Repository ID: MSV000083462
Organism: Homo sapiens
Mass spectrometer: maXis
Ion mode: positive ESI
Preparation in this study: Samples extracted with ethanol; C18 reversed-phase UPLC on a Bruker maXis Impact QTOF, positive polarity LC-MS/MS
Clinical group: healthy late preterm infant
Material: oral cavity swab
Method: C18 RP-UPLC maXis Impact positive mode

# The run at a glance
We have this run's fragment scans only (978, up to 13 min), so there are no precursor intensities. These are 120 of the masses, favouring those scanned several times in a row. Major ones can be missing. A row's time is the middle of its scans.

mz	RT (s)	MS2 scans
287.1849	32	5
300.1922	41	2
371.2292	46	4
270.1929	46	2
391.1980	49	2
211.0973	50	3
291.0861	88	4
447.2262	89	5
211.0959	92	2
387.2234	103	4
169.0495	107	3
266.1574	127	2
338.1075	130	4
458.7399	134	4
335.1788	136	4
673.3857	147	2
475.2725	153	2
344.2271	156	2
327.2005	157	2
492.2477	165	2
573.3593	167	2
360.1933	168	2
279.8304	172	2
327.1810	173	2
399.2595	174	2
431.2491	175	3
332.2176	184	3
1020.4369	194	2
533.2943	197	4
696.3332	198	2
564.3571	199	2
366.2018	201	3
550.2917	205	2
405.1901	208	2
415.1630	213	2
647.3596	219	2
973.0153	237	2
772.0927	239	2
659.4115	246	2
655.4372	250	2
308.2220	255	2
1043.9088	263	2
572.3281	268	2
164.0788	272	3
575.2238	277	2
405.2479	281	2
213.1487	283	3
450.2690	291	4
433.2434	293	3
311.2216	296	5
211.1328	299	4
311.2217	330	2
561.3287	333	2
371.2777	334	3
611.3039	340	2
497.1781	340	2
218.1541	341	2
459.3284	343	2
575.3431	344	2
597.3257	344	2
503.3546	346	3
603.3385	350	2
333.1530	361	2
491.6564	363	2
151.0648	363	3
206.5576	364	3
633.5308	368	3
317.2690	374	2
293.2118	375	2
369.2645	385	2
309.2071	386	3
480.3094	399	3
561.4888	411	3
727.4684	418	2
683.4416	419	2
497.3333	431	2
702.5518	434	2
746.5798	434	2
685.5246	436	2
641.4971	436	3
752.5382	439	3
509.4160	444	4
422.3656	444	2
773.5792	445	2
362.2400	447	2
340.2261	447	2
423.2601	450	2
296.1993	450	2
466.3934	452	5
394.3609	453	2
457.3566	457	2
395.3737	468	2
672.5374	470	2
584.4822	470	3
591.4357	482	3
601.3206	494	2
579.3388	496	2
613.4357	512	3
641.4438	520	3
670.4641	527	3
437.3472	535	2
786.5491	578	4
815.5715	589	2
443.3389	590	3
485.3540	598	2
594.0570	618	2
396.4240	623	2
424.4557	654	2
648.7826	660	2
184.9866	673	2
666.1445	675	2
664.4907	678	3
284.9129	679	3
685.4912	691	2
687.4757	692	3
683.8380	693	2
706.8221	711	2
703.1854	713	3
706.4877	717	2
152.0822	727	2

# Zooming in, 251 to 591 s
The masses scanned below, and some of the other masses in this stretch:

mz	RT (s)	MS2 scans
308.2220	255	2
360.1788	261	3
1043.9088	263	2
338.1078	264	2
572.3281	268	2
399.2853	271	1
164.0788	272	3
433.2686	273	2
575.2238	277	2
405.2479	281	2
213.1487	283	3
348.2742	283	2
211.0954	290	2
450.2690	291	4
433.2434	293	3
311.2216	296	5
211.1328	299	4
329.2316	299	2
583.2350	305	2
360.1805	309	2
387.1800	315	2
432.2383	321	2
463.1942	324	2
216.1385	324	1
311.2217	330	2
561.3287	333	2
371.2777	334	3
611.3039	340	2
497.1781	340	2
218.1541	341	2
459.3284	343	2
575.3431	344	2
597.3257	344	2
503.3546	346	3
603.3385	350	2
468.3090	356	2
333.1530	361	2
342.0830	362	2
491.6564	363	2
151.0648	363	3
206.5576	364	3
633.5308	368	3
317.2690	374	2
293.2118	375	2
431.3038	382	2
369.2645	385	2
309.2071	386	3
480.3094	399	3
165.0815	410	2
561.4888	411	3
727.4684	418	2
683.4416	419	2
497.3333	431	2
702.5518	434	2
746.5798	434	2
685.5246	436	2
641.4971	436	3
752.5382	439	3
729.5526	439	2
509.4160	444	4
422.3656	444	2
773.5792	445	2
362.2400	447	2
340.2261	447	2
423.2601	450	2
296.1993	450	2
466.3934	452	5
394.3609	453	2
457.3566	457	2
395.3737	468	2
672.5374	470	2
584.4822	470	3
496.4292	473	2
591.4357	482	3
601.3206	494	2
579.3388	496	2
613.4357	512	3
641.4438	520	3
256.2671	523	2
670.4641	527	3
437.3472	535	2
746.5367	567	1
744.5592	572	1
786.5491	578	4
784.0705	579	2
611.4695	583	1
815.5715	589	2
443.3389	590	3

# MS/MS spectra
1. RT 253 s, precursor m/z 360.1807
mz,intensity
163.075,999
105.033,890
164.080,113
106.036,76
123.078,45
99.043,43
Tentatively Di(propylene glycol) dibenzoate, CC(COCC(C)OC(=O)c1ccccc1)OC(=O)c1ccccc1 (C20H22O5, [M+NH4]+). Class: Benzene and substituted derivatives.
Structure candidates for C20H22O5 [M+NH4]+, most likely first:
- Di(propylene glycol) dibenzoate, CC(COCC(C)OC(=O)c1ccccc1)OC(=O)c1ccccc1 61%
- 2-(2-benzoyloxypropoxy)propyl benzoate, CC(COC(=O)c1ccccc1)OCC(C)OC(=O)c1ccccc1 14%
- 2-(1-benzoyloxypropan-2-yloxy)propyl benzoate, CC(COC(=O)c1ccccc1)OC(C)COC(=O)c1ccccc1 6%
- 3-(3-benzoyloxypropoxy)propyl benzoate, O=C(OCCCOCCCOC(=O)c1ccccc1)c1ccccc1 4%
- none of these 15%
Assigned peaks:
- 99.043: C5H7O2+
- 105.033: C7H5O+
- 163.075: C10H11O2+

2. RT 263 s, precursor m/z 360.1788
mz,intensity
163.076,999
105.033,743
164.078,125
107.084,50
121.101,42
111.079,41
Tentatively Di(propylene glycol) dibenzoate, CC(COCC(C)OC(=O)c1ccccc1)OC(=O)c1ccccc1 (C20H22O5, [M+NH4]+). Class: Benzene and substituted derivatives.
Structure candidates for C20H22O5 [M+NH4]+, most likely first:
- Di(propylene glycol) dibenzoate, CC(COCC(C)OC(=O)c1ccccc1)OC(=O)c1ccccc1 62%
- 2-(2-benzoyloxypropoxy)propyl benzoate, CC(COC(=O)c1ccccc1)OCC(C)OC(=O)c1ccccc1 14%
- 2-(1-benzoyloxypropan-2-yloxy)propyl benzoate, CC(COC(=O)c1ccccc1)OC(C)COC(=O)c1ccccc1 6%
- 3-(3-benzoyloxypropoxy)propyl benzoate, O=C(OCCCOCCCOC(=O)c1ccccc1)c1ccccc1 4%
- none of these 14%
Assigned peaks:
- 105.033: C7H5O+
- 107.084: C8H11+
- 121.101: C9H13+
- 163.076: C10H11O2+

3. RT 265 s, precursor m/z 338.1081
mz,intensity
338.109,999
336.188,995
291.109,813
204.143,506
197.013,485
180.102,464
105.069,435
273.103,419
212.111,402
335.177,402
Best ion formula, uncertain: C18H18NaO5+. The selected precursor is its M+1 isotope peak.

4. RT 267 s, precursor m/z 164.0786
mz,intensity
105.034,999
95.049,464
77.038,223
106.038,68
Composition C10H11O2+; not identified further. The selected precursor is its M+1 isotope peak.

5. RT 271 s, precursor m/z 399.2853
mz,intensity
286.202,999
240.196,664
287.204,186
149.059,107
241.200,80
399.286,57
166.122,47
Best ion formula, uncertain: C21H39N2O5+.
Assigned peaks:
- 149.059: C9H9O2+
- 166.122: C10H16NO+
- 240.196: C14H26NO2+
- 286.202: C15H28NO4+
- 399.286: C21H39N2O5+ precursor

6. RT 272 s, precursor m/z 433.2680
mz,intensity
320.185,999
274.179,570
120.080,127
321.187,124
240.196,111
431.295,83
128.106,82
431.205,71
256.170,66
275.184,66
C24H37N2O5+; most likely C24H36N2O5 as [M+H]+. No structure assigned. Class: Carboxylic acids and derivatives.
Assigned peaks:
- 120.080: C8H10N+
- 128.106: C7H14NO+
- 240.196: C14H26NO2+
- 256.170: C17H22NO+
- 274.179: C17H24NO2+
- 320.185: C18H26NO4+

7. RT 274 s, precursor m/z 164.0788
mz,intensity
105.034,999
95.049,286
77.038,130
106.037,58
C10H11O2+; most likely C10H10O2 as [M+H]+. No structure assigned. The selected precursor is its M+1 isotope peak.

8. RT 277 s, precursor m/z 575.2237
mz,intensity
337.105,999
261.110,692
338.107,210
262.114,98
Best ion formula, uncertain: C31H36NaO9+.

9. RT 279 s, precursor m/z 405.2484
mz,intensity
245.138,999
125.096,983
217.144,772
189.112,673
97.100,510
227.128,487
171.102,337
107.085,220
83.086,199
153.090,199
Best ion formula, uncertain: C20H37O8+.
Assigned peaks:
- 83.086: C6H11+
- 97.100: C7H13+
- 107.085: C8H11+
- 125.096: C8H13O+
- 153.090: C9H13O2+
- 171.102: C9H15O3+
- 189.112: C9H17O4+
- 217.144: C11H21O4+
- 227.128: C12H19O4+
- 245.138: C12H21O5+

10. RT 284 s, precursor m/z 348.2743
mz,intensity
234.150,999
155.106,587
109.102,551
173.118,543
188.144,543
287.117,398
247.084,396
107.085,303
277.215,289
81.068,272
Best ion formula, uncertain: C18H38NO5+. Class: Fatty Acyls.
Assigned peaks:
- 81.068: C6H9+
- 107.085: C8H11+
- 109.102: C8H13+
- 155.106: C9H15O2+
- 173.118: C9H17O3+
- 188.144: C13H18N+
- 277.215: C18H29O2+

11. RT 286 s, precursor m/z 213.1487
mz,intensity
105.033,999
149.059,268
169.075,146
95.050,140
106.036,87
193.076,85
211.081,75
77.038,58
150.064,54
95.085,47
Composition C12H21O3+; not identified further. This scan alone may not settle the call.
Assigned peaks:
- 77.038: C6H5+
- 95.050: C6H7O+
- 95.085: C7H11+
- 105.033: C7H5O+

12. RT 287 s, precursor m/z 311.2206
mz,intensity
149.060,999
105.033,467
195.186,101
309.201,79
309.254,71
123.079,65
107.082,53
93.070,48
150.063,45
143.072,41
C18H31O4+; most likely C18H30O4 as [M+H]+. No structure assigned.
Assigned peaks:
- 93.070: C7H9+
- 105.033: C7H5O+
- 149.060: C9H9O2+

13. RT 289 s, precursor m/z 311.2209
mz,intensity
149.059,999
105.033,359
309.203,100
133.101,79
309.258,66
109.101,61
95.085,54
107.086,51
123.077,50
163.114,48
C18H31O4+; most likely C18H30O4 as [M+H]+. No structure assigned.
Assigned peaks:
- 95.085: C7H11+
- 105.033: C7H5O+
- 107.086: C8H11+
- 109.101: C8H13+
- 133.101: C10H13+
- 149.059: C9H9O2+

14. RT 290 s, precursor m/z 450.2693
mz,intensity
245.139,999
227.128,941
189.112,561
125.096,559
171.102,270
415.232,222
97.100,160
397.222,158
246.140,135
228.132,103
Best ion formula, uncertain: C21H40NO9+.
Assigned peaks:
- 97.100: C7H13+
- 125.096: C8H13O+
- 171.102: C9H15O3+
- 189.112: C9H17O4+
- 227.128: C12H19O4+
- 245.139: C12H21O5+
- 397.222: C21H33O7+ (2 H2O + NH3 lost)
- 415.232: C21H35O8+ (H2O + NH3 lost)

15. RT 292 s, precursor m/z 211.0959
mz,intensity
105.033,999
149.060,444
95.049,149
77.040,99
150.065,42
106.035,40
[M+H]+ of C11H14O4, probably 2-(2-Hydroxyethoxy)ethyl benzoate, O=C(OCCOCCO)c1ccccc1. Class: Benzene and substituted derivatives.
Structure candidates for C11H14O4 [M+H]+, most likely first:
- 2-(2-Hydroxyethoxy)ethyl benzoate, O=C(OCCOCCO)c1ccccc1 74%
- none of these 26%
Assigned peaks:
- 95.049: C6H7O+
- 105.033: C7H5O+ benzoyl
- 149.060: C9H9O2+ (C2H6O2 lost)

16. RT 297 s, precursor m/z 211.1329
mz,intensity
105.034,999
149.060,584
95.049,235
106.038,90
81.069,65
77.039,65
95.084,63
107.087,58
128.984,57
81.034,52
C12H19O3+; most likely C12H18O3 as [M+H]+. No structure assigned.
Assigned peaks:
- 77.039: C6H5+
- 81.034: C5H5O+
- 81.069: C6H9+
- 95.049: C6H7O+
- 105.034: C7H5O+
- 149.060: C9H9O2+

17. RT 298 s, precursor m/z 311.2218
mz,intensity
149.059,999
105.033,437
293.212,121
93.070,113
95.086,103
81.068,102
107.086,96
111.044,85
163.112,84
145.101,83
C18H31O4+; most likely C18H30O4 as [M+H]+. No structure assigned.
Assigned peaks:
- 81.068: C6H9+
- 93.070: C7H9+
- 95.086: C7H11+
- 105.033: C7H5O+
- 107.086: C8H11+
- 111.044: C6H7O2+
- 145.101: C11H13+
- 149.059: C9H9O2+
- 163.112: C11H15O+
- 293.212: C18H29O3+ (H2O lost)

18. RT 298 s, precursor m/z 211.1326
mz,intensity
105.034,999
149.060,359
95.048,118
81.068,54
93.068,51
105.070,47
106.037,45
C12H19O3+; most likely C12H18O3 as [M+H]+. No structure assigned.
Assigned peaks:
- 93.068: C7H9+
- 95.048: C6H7O+
- 105.034: C7H5O+
- 105.070: C8H9+
- 149.060: C9H9O2+

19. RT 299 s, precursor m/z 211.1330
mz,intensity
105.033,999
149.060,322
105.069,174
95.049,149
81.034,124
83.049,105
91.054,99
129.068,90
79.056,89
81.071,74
Composition C12H19O3+; not identified further.
Assigned peaks:
- 79.056: C6H7+
- 81.034: C5H5O+
- 81.071: C6H9+
- 83.049: C5H7O+
- 91.054: C7H7+
- 95.049: C6H7O+
- 105.033: C7H5O+
- 105.069: C8H9+
- 149.060: C9H9O2+

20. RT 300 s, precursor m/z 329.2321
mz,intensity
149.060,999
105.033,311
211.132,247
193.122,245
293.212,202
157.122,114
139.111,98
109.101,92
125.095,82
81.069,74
Tentatively the lipid FA 18:2;O3 (C18H32O5, [M+H]+).
Assigned peaks:
- 81.069: C6H9+
- 105.033: C7H5O+
- 109.101: C8H13+
- 125.095: C8H13O+
- 139.111: C9H15O+
- 149.060: C9H9O2+
- 157.122: C9H17O2+
- 211.132: C12H19O3+
- 293.212: C18H29O3+ (2 H2O lost)

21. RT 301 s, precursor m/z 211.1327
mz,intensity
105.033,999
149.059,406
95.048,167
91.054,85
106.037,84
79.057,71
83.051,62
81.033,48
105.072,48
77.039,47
C12H19O3+; most likely C12H18O3 as [M+H]+. No structure assigned.
Assigned peaks:
- 77.039: C6H5+
- 81.033: C5H5O+
- 91.054: C7H7+
- 95.048: C6H7O+
- 105.033: C7H5O+
- 149.059: C9H9O2+

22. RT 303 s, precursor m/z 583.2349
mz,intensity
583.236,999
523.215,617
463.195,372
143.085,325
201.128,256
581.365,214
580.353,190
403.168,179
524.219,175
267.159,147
Best ion formula, uncertain: C26H40NaO13+.
Assigned peaks:
- 143.085: C11H11+
- 201.128: C14H17O+
- 403.168: C20H28NaO7+
- 523.215: C24H36NaO11+ (C2H4O2 lost)
- 583.236: C26H40NaO13+ precursor

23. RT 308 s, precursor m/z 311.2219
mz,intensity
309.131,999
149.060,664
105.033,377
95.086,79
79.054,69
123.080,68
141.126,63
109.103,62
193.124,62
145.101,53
Appears at about the same time as scan 20, and the two masses fit one molecule, C18H32O5, as [M+H]+ there and [M+H-H2O]+ here. So this ion is probably C18H31O4+.
Assigned peaks:
- 79.054: C6H7+
- 95.086: C7H11+
- 105.033: C7H5O+
- 123.080: C8H11O+
- 141.126: C9H17O+
- 145.101: C11H13+
- 149.060: C9H9O2+
- 193.124: C12H17O2+

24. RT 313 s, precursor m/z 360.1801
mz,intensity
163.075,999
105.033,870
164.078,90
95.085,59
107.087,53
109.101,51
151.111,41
Tentatively Di(propylene glycol) dibenzoate, CC(COCC(C)OC(=O)c1ccccc1)OC(=O)c1ccccc1 (C20H22O5, [M+NH4]+). Class: Benzene and substituted derivatives.
Structure candidates for C20H22O5 [M+NH4]+, most likely first:
- Di(propylene glycol) dibenzoate, CC(COCC(C)OC(=O)c1ccccc1)OC(=O)c1ccccc1 62%
- 2-(2-benzoyloxypropoxy)propyl benzoate, CC(COC(=O)c1ccccc1)OCC(C)OC(=O)c1ccccc1 14%
- 2-(1-benzoyloxypropan-2-yloxy)propyl benzoate, CC(COC(=O)c1ccccc1)OC(C)COC(=O)c1ccccc1 6%
- 3-(3-benzoyloxypropoxy)propyl benzoate, O=C(OCCCOCCCOC(=O)c1ccccc1)c1ccccc1 4%
- none of these 14%
Assigned peaks:
- 95.085: C7H11+
- 105.033: C7H5O+
- 109.101: C8H13+
- 151.111: C10H15O+
- 163.075: C10H11O2+

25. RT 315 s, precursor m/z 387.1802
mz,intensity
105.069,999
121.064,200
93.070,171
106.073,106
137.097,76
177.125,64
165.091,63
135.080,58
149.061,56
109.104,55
C22H27O6+; most likely C22H26O6 as [M+H]+. No structure assigned.
Structure candidates for C22H26O6 [M+H]+, most likely first:
- Cc1ccc(C2OC3COC(c4ccc(C)cc4)OC3C(C(O)CO)O2)cc1 51%
- Cc1ccc(C2OCC(C3OC(c4ccc(C)cc4)OC3C(O)CO)O2)cc1 5%
- Cc1ccc(C2OCC(C(O)C(O)C3COC(c4ccc(C)cc4)O3)O2)cc1 4%
- none of these 40%
Assigned peaks:
- 93.070: C7H9+
- 105.069: C8H9+
- 121.064: C8H9O+
- 135.080: C9H11O+
- 137.097: C9H13O+
- 165.091: C10H13O2+

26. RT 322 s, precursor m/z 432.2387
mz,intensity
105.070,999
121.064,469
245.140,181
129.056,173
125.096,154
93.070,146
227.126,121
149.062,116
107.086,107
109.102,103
C24H34NO6+; most likely C24H30O6 as [M+NH4]+. No structure assigned. This scan alone may not settle the call.
Assigned peaks:
- 93.070: C7H9+
- 105.070: C8H9+
- 107.086: C8H11+
- 109.102: C8H13+
- 121.064: C8H9O+
- 125.096: C8H13O+
- 129.056: C6H9O3+
- 227.126: C12H19O4+

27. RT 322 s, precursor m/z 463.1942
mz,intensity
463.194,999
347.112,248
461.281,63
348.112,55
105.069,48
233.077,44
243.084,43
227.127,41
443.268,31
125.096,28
Best ion formula, uncertain: C22H32NaO9+. This scan alone may not settle the call.
Assigned peaks:
- 105.069: C8H9+
- 125.096: C8H13O+
- 233.077: C11H14NaO4+
- 347.112: C16H20NaO7+
- 463.194: C22H32NaO9+ precursor

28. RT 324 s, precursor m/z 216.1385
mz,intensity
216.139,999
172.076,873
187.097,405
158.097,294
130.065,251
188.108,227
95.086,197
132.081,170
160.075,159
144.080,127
C14H18NO+; most likely C14H17NO as [M+H]+. No structure assigned.
Assigned peaks:
- 95.086: C7H11+
- 130.065: C9H8N+ (C5H10O lost)
- 132.081: C9H10N+ (C5H8O lost)
- 144.080: C10H10N+ (C4H8O lost)
- 158.097: C11H12N+ (C3H6O lost)
- 160.075: C10H10NO+ (C4H8 lost)
- 172.076: C11H10NO+ (C3H8 lost)
- 188.108: C12H14NO+ (C2H4 lost)
- 216.139: C14H18NO+ precursor

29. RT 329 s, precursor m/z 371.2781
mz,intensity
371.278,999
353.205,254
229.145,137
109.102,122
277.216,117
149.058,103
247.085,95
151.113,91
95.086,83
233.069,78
Best ion formula, uncertain: C21H39O5+. This scan alone may not settle the call.

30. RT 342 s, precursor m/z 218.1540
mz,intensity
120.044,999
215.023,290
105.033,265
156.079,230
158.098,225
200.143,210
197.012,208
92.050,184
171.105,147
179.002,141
Composition C14H20NO+; not identified further.
Assigned peaks:
- 92.050: C6H6N+
- 105.033: C7H5O+
- 120.044: C7H6NO+ (C7H14 lost)
- 156.079: C11H10N+
- 158.098: C11H12N+ (C3H8O lost)
- 200.143: C14H18N+ (H2O lost)

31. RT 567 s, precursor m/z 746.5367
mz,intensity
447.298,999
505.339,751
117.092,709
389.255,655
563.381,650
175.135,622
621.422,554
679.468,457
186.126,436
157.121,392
Fragments with one fitting formula: 117.092 C6H13O2+. Formula: undetermined. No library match.

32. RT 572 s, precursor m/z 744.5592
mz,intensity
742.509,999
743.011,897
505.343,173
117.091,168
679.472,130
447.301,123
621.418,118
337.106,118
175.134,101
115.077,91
Best ion formula, uncertain: C41H79NO8P+. This scan alone may not settle the call. Some main peaks are unassigned, so the spectrum may be mixed.

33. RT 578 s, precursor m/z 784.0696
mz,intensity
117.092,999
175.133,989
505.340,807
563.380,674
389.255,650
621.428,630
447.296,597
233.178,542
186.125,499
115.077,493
Fragments with one fitting formula: 117.092 C6H13O2+, 115.077 C6H11O2+. Formula: undetermined. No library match.

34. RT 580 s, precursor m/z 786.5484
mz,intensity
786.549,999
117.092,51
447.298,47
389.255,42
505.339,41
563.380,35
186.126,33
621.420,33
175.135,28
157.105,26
Fragments with one fitting formula: 117.092 C6H13O2+. Formula: undetermined. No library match.

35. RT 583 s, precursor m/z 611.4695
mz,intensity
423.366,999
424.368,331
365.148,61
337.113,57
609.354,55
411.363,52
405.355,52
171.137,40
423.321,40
Best ion formula, uncertain: C39H63O5+. This scan alone may not settle the call.

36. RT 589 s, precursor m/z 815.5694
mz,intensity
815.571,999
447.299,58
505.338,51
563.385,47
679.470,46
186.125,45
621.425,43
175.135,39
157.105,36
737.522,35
Neutral losses: C6H6 to 737.522. Formula: undetermined. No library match.

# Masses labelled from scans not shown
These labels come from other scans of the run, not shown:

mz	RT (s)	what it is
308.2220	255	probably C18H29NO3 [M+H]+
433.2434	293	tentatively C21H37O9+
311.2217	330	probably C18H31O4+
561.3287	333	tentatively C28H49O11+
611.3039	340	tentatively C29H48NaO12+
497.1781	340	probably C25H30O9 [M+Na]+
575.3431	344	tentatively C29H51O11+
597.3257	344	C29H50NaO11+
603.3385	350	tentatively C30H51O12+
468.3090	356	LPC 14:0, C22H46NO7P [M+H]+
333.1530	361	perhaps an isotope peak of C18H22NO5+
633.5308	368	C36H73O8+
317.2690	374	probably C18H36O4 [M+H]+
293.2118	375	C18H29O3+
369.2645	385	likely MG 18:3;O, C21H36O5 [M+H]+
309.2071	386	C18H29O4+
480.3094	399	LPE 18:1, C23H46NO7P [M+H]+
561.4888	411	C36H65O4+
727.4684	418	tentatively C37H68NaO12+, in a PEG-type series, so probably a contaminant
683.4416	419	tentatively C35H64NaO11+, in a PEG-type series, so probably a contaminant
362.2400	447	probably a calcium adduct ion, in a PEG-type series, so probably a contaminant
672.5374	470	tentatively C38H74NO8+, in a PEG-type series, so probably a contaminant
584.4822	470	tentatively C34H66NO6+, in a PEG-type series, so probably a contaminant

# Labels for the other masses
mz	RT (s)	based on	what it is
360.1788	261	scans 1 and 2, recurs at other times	tentatively Di(propylene glycol) dibenzoate, C20H22O5 [M+NH4]+, usually a lab contaminant (perhaps background, or a peak's tail)
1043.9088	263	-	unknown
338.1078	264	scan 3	perhaps an isotope peak of C18H18NaO5+
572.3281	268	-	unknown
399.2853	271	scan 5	tentatively C21H39N2O5+
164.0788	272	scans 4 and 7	perhaps an isotope peak of C10H11O2+
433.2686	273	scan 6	probably C24H36N2O5 [M+H]+
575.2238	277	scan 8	tentatively C31H36NaO9+
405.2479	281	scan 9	tentatively C20H37O8+
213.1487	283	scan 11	probably C12H21O3+
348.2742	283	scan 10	tentatively C18H38NO5+
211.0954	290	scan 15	likely 2-(2-Hydroxyethoxy)ethyl benzoate, C11H14O4 [M+H]+, usually a lab contaminant
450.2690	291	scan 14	tentatively C21H40NO9+
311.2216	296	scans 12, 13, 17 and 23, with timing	probably [M+H-H2O]+ of the molecule that gives 329.2316 (tentatively FA 18:2;O3)
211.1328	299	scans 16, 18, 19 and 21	probably C12H18O3 [M+H]+
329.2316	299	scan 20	tentatively FA 18:2;O3, C18H32O5 [M+H]+
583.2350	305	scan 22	tentatively C26H40NaO13+
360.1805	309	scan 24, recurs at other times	tentatively Di(propylene glycol) dibenzoate, C20H22O5 [M+NH4]+, usually a lab contaminant (perhaps background, or a peak's tail)
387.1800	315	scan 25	probably C22H26O6 [M+H]+
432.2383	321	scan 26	probably C24H30O6 [M+NH4]+
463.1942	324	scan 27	tentatively C22H32NaO9+
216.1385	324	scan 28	probably C14H17NO [M+H]+
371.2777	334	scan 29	tentatively C21H39O5+
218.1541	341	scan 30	C14H20NO+
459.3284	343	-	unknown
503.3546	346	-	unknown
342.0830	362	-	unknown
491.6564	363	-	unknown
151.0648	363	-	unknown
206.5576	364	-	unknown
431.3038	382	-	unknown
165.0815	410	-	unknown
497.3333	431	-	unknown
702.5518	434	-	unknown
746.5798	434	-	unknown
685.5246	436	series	probably a PEG-type polymer or detergent, one of a series with steps of C2H4O
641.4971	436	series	probably a PEG-type polymer or detergent, one of a series with steps of C2H4O
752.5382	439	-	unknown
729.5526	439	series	probably a PEG-type polymer or detergent, one of a series with steps of C2H4O
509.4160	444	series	probably a PEG-type polymer or detergent, one of a series with steps of C2H4O
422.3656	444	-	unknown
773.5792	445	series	probably a PEG-type polymer or detergent, one of a series with steps of C2H4O
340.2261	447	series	probably a PEG-type polymer or detergent, one of a series with steps of C2H4O
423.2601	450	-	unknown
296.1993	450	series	probably a PEG-type polymer or detergent, one of a series with steps of C2H4O
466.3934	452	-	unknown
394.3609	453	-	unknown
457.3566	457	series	probably a PEG-type polymer or detergent, one of a series with steps of C2H4O
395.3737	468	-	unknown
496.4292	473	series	probably a PEG-type polymer or detergent, one of a series with steps of C2H4O
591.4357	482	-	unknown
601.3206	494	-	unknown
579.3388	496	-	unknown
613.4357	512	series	probably a PEG-type polymer or detergent, one of a series with steps of C2H4O
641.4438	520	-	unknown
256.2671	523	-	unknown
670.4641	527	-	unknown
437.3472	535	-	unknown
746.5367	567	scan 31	unknown
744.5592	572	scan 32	tentatively C41H79NO8P+ (the spectrum may be mixed)
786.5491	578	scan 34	unknown
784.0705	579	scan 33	unknown
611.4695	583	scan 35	tentatively C39H63O5+
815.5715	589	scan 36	unknown
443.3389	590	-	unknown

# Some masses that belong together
- At 299 s, 2 masses probably come from one molecule, tentatively FA 18:2;O3 (C18H32O5): 329.2316 [M+H]+ and 311.2216 [M+H-H2O]+.